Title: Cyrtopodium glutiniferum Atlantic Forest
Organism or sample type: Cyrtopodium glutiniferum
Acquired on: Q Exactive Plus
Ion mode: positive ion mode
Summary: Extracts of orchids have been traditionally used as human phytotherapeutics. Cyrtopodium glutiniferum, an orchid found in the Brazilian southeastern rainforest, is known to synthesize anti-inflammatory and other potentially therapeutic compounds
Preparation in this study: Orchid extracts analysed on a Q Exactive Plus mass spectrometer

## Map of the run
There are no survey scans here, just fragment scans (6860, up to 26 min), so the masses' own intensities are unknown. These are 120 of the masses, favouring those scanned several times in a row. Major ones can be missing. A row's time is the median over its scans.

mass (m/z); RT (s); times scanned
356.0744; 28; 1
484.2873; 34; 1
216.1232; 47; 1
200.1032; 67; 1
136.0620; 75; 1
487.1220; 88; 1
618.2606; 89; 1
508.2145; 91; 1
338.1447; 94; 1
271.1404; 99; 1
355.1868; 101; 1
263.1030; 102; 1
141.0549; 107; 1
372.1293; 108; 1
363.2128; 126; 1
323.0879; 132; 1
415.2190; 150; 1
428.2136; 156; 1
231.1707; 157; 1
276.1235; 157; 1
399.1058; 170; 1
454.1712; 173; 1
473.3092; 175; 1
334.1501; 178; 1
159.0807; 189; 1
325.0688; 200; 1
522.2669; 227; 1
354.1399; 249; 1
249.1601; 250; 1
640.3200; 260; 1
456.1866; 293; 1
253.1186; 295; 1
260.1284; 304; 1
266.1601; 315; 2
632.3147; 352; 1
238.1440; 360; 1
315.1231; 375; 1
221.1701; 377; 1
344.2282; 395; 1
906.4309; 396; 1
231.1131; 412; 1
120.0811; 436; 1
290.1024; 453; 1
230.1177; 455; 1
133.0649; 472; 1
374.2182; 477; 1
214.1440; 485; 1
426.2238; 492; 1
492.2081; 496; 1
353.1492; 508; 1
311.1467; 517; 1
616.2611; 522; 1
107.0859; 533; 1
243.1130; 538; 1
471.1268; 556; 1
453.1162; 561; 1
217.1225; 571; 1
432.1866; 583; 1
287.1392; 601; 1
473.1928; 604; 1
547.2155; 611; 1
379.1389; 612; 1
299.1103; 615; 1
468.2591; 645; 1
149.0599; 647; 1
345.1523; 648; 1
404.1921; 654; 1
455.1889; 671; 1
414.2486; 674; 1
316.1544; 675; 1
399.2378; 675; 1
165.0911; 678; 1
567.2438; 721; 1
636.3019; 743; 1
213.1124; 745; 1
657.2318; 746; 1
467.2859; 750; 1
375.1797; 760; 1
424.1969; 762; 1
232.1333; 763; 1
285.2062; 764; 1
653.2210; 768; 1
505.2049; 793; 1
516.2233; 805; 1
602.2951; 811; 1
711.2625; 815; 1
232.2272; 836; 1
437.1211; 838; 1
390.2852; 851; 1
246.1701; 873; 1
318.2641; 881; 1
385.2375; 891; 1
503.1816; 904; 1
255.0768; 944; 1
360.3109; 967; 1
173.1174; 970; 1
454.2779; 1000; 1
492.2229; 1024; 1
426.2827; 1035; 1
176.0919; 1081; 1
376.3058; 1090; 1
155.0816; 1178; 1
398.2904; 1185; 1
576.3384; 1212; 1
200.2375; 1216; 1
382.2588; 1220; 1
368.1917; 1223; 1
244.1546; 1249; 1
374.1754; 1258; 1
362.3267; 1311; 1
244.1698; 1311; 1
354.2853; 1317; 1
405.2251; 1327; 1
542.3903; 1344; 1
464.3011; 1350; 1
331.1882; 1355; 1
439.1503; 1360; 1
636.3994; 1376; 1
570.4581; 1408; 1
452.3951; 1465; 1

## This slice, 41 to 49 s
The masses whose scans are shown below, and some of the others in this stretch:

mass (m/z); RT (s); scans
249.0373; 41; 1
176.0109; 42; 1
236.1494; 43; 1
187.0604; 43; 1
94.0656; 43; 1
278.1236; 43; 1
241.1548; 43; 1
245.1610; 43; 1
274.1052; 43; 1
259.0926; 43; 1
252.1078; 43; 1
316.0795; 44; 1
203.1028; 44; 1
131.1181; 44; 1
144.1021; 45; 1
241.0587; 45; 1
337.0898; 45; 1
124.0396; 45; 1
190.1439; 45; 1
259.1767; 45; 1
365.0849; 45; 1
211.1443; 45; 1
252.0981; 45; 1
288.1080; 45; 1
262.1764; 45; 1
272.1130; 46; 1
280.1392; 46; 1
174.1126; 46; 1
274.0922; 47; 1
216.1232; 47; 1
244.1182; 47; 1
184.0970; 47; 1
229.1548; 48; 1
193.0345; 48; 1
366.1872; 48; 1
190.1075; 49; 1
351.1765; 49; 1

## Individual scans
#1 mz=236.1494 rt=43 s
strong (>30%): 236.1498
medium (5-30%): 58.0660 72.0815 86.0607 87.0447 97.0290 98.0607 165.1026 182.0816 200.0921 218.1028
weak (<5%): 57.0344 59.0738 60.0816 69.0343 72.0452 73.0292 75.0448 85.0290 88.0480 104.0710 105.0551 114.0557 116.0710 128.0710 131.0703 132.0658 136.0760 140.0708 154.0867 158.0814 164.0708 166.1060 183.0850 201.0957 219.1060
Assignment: C10H22NO5+; most likely C10H21NO5 as [M+H]+. No structure assigned. A better scan would help confirm this.
Assigned peaks: 57.0344 C3H5O+; 58.0660 C3H8N+; 60.0816 C3H10N+; 69.0343 C4H5O+; 72.0452 C3H6NO+; 72.0815 C4H10N+; 73.0292 C3H5O2+; 75.0448 C3H7O2+; 85.0290 C4H5O2+; 86.0607 C4H8NO+; 87.0447 C4H7O2+; 97.0290 C5H5O2+; 98.0607 C5H8NO+; 114.0557 C5H8NO2+; 128.0710 C6H10NO2+; 131.0703 C6H11O3+; 132.0658 C5H10NO3+; 140.0708 C7H10NO2+; 236.1498 C10H22NO5+ (precursor)

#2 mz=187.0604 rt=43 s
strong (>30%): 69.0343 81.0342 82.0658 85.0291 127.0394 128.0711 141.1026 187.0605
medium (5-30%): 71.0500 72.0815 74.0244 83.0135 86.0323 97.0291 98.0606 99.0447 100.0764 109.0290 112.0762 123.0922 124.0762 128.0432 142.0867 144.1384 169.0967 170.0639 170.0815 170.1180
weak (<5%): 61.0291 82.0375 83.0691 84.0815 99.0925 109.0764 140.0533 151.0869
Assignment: Tentative composition C8H11O5+.
Structure candidates for C8H12O6 [M+H-H2O]+, most likely first: CC(=O)OC1C2OCC(O2)C(O)C1O: 0.08; CC(=O)OC1C(O)C2COC(O2)C1O: 0.06; something else: 0.86
Assigned peaks: 69.0343 C4H5O+; 71.0500 C4H7O+; 81.0342 C5H5O+; 83.0135 C4H3O2+; 85.0291 C4H5O2+; 97.0291 C5H5O2+ (C3H6O3 lost); 99.0447 C5H7O2+ (C3H4O3 lost); 109.0290 C6H5O2+ (C2H6O3 lost); 127.0394 C6H7O3+ (C2H4O2 lost); 187.0605 C8H11O5+ (precursor)

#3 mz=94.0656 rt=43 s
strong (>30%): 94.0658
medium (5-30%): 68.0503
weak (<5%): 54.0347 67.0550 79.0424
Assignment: Tentative composition C6H8N+.
Assigned peaks: 54.0347 C3H4N+ (C3H4 lost); 67.0550 C5H7+ (HCN lost); 68.0503 C4H6N+ (C2H2 lost); 79.0424 C5H5N+•; 94.0658 C6H8N+ (precursor)

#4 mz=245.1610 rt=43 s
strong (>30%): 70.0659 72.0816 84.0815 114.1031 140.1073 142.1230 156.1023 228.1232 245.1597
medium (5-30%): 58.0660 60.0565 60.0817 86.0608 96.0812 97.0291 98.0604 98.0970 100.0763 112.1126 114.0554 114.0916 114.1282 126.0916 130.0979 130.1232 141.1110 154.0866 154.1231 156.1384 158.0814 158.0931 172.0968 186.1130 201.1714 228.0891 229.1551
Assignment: Formula candidates: C10H21N4O3+, score 0.46. Mass differences fit CO2 to 201.1714. Low-mass fragments fit 158.0931 C6H12N3O2+, 158.0814 C7H12NO3+, 156.1023 C8H14NO2+, 154.1231 C9H16NO+, 154.0866 C8H12NO2+, 142.1230 C8H16NO+, 140.1073 C8H14NO+, 130.1232 C7H16NO+, 130.0979 C5H12N3O+, 126.0916 C7H12NO+, 114.1282 C7H16N+, 114.1031 C5H12N3+, 114.0916 C6H12NO+, 114.0554 C5H8NO2+, 112.1126 C7H14N+, 100.0763 C5H10NO+, 98.0970 C6H12N+, 98.0604 C5H8NO+, 96.0812 C6H10N+, 86.0608 C4H8NO+, 84.0815 C5H10N+, 72.0816 C4H10N+, 70.0659 C4H8N+.

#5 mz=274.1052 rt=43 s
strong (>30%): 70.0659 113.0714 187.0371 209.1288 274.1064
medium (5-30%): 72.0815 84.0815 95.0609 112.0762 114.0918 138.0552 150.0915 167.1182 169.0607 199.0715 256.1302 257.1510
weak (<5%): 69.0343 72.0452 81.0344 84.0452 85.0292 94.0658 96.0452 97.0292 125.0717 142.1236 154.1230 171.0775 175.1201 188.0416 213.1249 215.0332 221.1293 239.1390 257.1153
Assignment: Elutes with scan 1, and together they fit one molecule, C10H21NO5, as [M+H]+ there and [M+K]+ here. So this ion is probably C10H21KNO5+.
Assigned peaks: 70.0659 C4H8N+; 72.0452 C3H6NO+; 72.0815 C4H10N+; 84.0815 C5H10N+; 85.0292 C4H5O2+; 112.0762 C6H10NO+; 114.0918 C6H12NO+; 138.0552 C7H8NO2+; 150.0915 C9H12NO+; 187.0371 C6H12KO4+ (C4H9NO lost); 274.1064 C10H21KNO5+ (precursor)

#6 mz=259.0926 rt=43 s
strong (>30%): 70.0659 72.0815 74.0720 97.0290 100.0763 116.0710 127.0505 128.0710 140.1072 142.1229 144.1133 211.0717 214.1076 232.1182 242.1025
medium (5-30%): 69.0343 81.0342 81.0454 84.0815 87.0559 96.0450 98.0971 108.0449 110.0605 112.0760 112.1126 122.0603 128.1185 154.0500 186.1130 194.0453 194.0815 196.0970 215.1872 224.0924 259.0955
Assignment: Tentative composition C10H15N2O6+. A better scan would help confirm this.
Structure candidates for C10H14N2O6 [M+H]+, most likely first: CC1(O)CN2C(=NC1=O)OC1C(O)C(CO)OC12: 0.07; O=C(O)CCC1N=C(O)C(CCC(=O)O)N=C1O: 0.03; something else: 0.90
Assigned peaks: 69.0343 C4H5O+; 70.0659 C4H8N+; 72.0815 C4H10N+; 81.0342 C5H5O+; 81.0454 C4H5N2+; 84.0815 C5H10N+; 87.0559 C3H7N2O+; 96.0450 C5H6NO+; 97.0290 C5H5O2+; 98.0971 C6H12N+; 100.0763 C5H10NO+; 108.0449 C6H6NO+; 110.0605 C6H8NO+; 112.0760 C6H10NO+; 112.1126 C7H14N+; 116.0710 C5H10NO2+; 122.0603 C7H8NO+; 127.0505 C5H7N2O2+; 128.0710 C6H10NO2+; 140.1072 C8H14NO+; 154.0500 C7H8NO3+; 194.0453 C9H8NO4+; 211.0717 C9H11N2O4+ (CH4O2 lost); 259.0955 C10H15N2O6+ (precursor)

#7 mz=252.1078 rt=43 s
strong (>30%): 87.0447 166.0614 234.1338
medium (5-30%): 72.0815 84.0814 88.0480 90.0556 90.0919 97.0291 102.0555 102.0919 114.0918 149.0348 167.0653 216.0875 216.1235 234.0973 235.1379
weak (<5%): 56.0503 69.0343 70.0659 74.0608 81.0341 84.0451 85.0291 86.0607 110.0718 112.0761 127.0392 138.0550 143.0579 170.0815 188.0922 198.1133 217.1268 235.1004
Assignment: Mass differences fit H2O to 234.0973, 2 H2O to 216.0875. Low-mass fragments fit 166.0614 C7H8N3O2+, 149.0348 C7H5N2O2+, 114.0918 C6H12NO+, 102.0919 C5H12NO+, 102.0555 C4H8NO2+, 97.0291 C5H5O2+, 90.0919 C4H12NO+, 90.0556 C3H8NO2+, 87.0447 C4H7O2+, 84.0814 C5H10N+, 72.0815 C4H10N+.

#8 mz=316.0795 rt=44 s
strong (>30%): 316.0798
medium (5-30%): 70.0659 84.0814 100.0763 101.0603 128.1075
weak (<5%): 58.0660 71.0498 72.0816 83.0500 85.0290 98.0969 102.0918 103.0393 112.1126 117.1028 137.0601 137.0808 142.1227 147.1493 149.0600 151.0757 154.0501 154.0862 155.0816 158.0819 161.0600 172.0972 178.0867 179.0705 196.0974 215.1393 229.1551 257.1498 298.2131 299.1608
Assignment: Formula candidates: C9H19NO9P+, score 0.49; C11H19KNO7+, score 0.11; C14H15NNaO6+, score 0.09. Low-mass fragments fit 172.0972 C8H14NO3+, 158.0819 C7H12NO3+, 128.1075 C7H14NO+, 117.1028 C5H13N2O+, 112.1126 C7H14N+, 102.0918 C5H12NO+, 101.0603 C5H9O2+, 100.0763 C5H10NO+, 98.0969 C6H12N+, 85.0290 C4H5O2+, 84.0814 C5H10N+, 83.0500 C5H7O+, 71.0498 C4H7O+, 70.0659 C4H8N+.

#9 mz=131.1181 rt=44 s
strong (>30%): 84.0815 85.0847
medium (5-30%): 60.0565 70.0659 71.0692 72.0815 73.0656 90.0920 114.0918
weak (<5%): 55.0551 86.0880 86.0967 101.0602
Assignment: Composition C6H15N2O+; not identified further. Some main peaks are unassigned, so the spectrum may be mixed.

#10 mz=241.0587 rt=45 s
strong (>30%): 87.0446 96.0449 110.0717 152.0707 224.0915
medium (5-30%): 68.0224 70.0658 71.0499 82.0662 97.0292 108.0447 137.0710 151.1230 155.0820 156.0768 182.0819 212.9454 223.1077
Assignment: C8H14KN2O4+; most likely C8H14N2O4 as [M+K]+. No structure assigned. Class: Carboxylic acids and derivatives. Another ion of the same compound would help confirm this.
Assigned peaks: 70.0658 C4H8N+; 71.0499 C4H7O+; 82.0662 C5H8N+; 87.0446 C4H7O2+; 96.0449 C5H6NO+; 97.0292 C5H5O2+; 108.0447 C6H6NO+; 137.0710 C7H9N2O+; 152.0707 C8H10NO2+; 155.0820 C7H11N2O2+ (CH3KO2 lost)

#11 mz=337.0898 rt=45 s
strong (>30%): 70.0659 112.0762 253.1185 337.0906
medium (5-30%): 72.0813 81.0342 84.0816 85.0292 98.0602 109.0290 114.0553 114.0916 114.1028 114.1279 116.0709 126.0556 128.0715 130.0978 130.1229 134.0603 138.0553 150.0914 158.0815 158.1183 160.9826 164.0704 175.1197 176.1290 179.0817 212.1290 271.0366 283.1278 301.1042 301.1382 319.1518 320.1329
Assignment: Low-mass fragments fit 158.1183 C8H16NO2+, 158.0815 C7H12NO3+, 138.0553 C7H8NO2+, 134.0603 C8H8NO+, 130.1229 C7H16NO+, 130.0978 C5H12N3O+, 128.0715 C6H10NO2+, 126.0556 C6H8NO2+, 116.0709 C5H10NO2+, 114.1279 C7H16N+, 114.1028 C5H12N3+, 114.0916 C6H12NO+, 114.0553 C5H8NO2+, 112.0762 C6H10NO+, 109.0290 C6H5O2+, 98.0602 C5H8NO+, 85.0292 C4H5O2+, 84.0816 C5H10N+, 81.0342 C5H5O+, 72.0813 C4H10N+, 70.0659 C4H8N+.

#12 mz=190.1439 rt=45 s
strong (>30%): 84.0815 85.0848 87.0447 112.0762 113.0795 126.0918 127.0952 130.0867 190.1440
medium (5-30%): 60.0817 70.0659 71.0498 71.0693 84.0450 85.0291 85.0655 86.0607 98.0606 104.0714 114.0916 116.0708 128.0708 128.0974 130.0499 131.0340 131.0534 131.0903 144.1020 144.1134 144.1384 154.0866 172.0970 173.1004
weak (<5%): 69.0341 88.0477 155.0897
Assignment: C9H20NO3+; most likely C9H19NO3 as [M+H]+. No structure assigned.
Assigned peaks: 60.0817 C3H10N+; 69.0341 C4H5O+; 70.0659 C4H8N+; 71.0498 C4H7O+; 84.0450 C4H6NO+; 84.0815 C5H10N+; 85.0291 C4H5O2+; 85.0655 C5H9O+; 86.0607 C4H8NO+; 87.0447 C4H7O2+; 98.0606 C5H8NO+; 104.0714 C4H10NO2+ (C5H10O lost); 112.0762 C6H10NO+; 114.0916 C6H12NO+ (C3H8O2 lost); 116.0708 C5H10NO2+ (C4H10O lost); 126.0918 C7H12NO+; 128.0708 C6H10NO2+; 130.0867 C6H12NO2+ (C3H8O lost); 144.1020 C7H14NO2+ (C2H6O lost); 144.1384 C8H18NO+ (CH2O2 lost); 190.1440 C9H20NO3+ (precursor)

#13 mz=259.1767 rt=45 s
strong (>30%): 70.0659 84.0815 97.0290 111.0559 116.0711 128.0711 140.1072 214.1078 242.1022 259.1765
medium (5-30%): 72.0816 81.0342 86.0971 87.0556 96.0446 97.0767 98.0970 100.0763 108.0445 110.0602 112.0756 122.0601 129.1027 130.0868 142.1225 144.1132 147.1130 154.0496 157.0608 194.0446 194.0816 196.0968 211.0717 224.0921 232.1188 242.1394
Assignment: Low-mass fragments fit 147.1130 C6H15N2O2+, 140.1072 C8H14NO+, 130.0868 C6H12NO2+, 129.1027 C6H13N2O+, 128.0711 C6H10NO2+, 116.0711 C5H10NO2+, 111.0559 C5H7N2O+, 110.0602 C6H8NO+, 108.0445 C6H6NO+, 100.0763 C5H10NO+, 98.0970 C6H12N+, 97.0767 C5H9N2+, 96.0446 C5H6NO+, 87.0556 C3H7N2O+, 86.0971 C5H12N+, 84.0815 C5H10N+, 70.0659 C4H8N+.

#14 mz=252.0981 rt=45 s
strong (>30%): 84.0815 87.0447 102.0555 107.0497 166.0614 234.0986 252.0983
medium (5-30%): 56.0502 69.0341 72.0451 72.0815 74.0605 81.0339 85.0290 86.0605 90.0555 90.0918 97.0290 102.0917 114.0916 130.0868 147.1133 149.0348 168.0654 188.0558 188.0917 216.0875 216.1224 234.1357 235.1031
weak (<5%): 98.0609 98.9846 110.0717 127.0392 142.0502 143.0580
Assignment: Mass differences fit HCl to 216.1224. Low-mass fragments fit 166.0614 C7H8N3O2+, 149.0348 C7H5N2O2+, 130.0868 C6H12NO2+, 114.0916 C6H12NO+, 107.0497 C7H7O+, 102.0917 C5H12NO+, 102.0555 C4H8NO2+, 97.0290 C5H5O2+, 90.0918 C4H12NO+, 90.0555 C3H8NO2+, 87.0447 C4H7O2+, 86.0605 C4H8NO+, 85.0290 C4H5O2+, 84.0815 C5H10N+, 81.0339 C5H5O+, 74.0605 C3H8NO+, 72.0815 C4H10N+, 72.0451 C3H6NO+, 69.0341 C4H5O+, 56.0502 C3H6N+.

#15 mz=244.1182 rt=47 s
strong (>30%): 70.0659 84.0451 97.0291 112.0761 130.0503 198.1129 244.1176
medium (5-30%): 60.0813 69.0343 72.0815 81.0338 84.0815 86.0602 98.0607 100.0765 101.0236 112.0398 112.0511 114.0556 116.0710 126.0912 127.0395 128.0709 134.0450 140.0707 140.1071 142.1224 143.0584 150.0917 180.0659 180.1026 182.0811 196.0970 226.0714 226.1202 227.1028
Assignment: Composition C11H18NO5+; not identified further.
Assigned peaks: 60.0813 C3H10N+; 69.0343 C4H5O+; 70.0659 C4H8N+; 72.0815 C4H10N+; 81.0338 C5H5O+; 84.0451 C4H6NO+; 84.0815 C5H10N+; 86.0602 C4H8NO+; 97.0291 C5H5O2+; 98.0607 C5H8NO+; 100.0765 C5H10NO+; 101.0236 C4H5O3+; 112.0398 C5H6NO2+; 112.0761 C6H10NO+; 114.0556 C5H8NO2+; 116.0710 C5H10NO2+; 126.0912 C7H12NO+; 127.0395 C6H7O3+; 128.0709 C6H10NO2+; 130.0503 C5H8NO3+; 134.0450 C4H8NO4+; 140.0707 C7H10NO2+; 140.1071 C8H14NO+; 142.1224 C8H16NO+; 150.0917 C9H12NO+ (C2H6O4 lost); 180.0659 C9H10NO3+; 180.1026 C10H14NO2+ (CH2O2 + H2O lost); 182.0811 C9H12NO3+ (C2H6O2 lost); 196.0970 C10H14NO3+ (CH4O2 lost); 198.1129 C10H16NO3+ (CH2O2 lost); 244.1176 C11H18NO5+ (precursor)

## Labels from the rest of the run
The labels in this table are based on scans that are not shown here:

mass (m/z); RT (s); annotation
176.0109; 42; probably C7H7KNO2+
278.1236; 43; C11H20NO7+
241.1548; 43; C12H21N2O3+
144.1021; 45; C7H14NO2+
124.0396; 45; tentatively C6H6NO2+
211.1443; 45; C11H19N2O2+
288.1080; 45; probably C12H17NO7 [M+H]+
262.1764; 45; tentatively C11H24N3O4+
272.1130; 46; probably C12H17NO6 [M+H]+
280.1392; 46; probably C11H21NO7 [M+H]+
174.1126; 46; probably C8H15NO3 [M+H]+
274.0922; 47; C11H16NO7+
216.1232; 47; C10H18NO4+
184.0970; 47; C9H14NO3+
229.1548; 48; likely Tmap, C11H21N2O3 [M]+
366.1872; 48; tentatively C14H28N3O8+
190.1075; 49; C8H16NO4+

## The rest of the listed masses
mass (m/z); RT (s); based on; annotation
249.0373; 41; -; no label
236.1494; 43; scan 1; probably C10H21NO5 [M+H]+
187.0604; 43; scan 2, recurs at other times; tentatively C8H11O5+ (perhaps background, or a peak's tail)
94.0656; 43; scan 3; tentatively C6H8N+
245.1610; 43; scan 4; no label
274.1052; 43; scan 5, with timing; probably [M+K]+ of the molecule that gives 236.1494 (C10H21NO5)
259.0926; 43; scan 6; tentatively C10H15N2O6+
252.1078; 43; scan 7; no label
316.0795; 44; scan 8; no label
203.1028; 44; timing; probably [M+H]+ of the molecule that gives 241.0587 (C8H14N2O4)
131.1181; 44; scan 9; probably C6H15N2O+ (the spectrum may be mixed)
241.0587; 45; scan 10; probably C8H14N2O4 [M+K]+
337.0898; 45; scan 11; no label
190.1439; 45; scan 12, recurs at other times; probably C9H19NO3 [M+H]+ (perhaps background, or a peak's tail)
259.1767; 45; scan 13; no label
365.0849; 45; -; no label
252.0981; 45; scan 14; no label
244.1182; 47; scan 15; C11H18NO5+
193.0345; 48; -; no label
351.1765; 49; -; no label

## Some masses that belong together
- At 43 s, 2 masses probably come from one molecule, C10H21NO5: 236.1494 [M+H]+ and 274.1052 [M+K]+.
- At 45 s, 2 masses probably come from one molecule, C8H14N2O4: 241.0587 [M+K]+ and 203.1028 [M+H]+.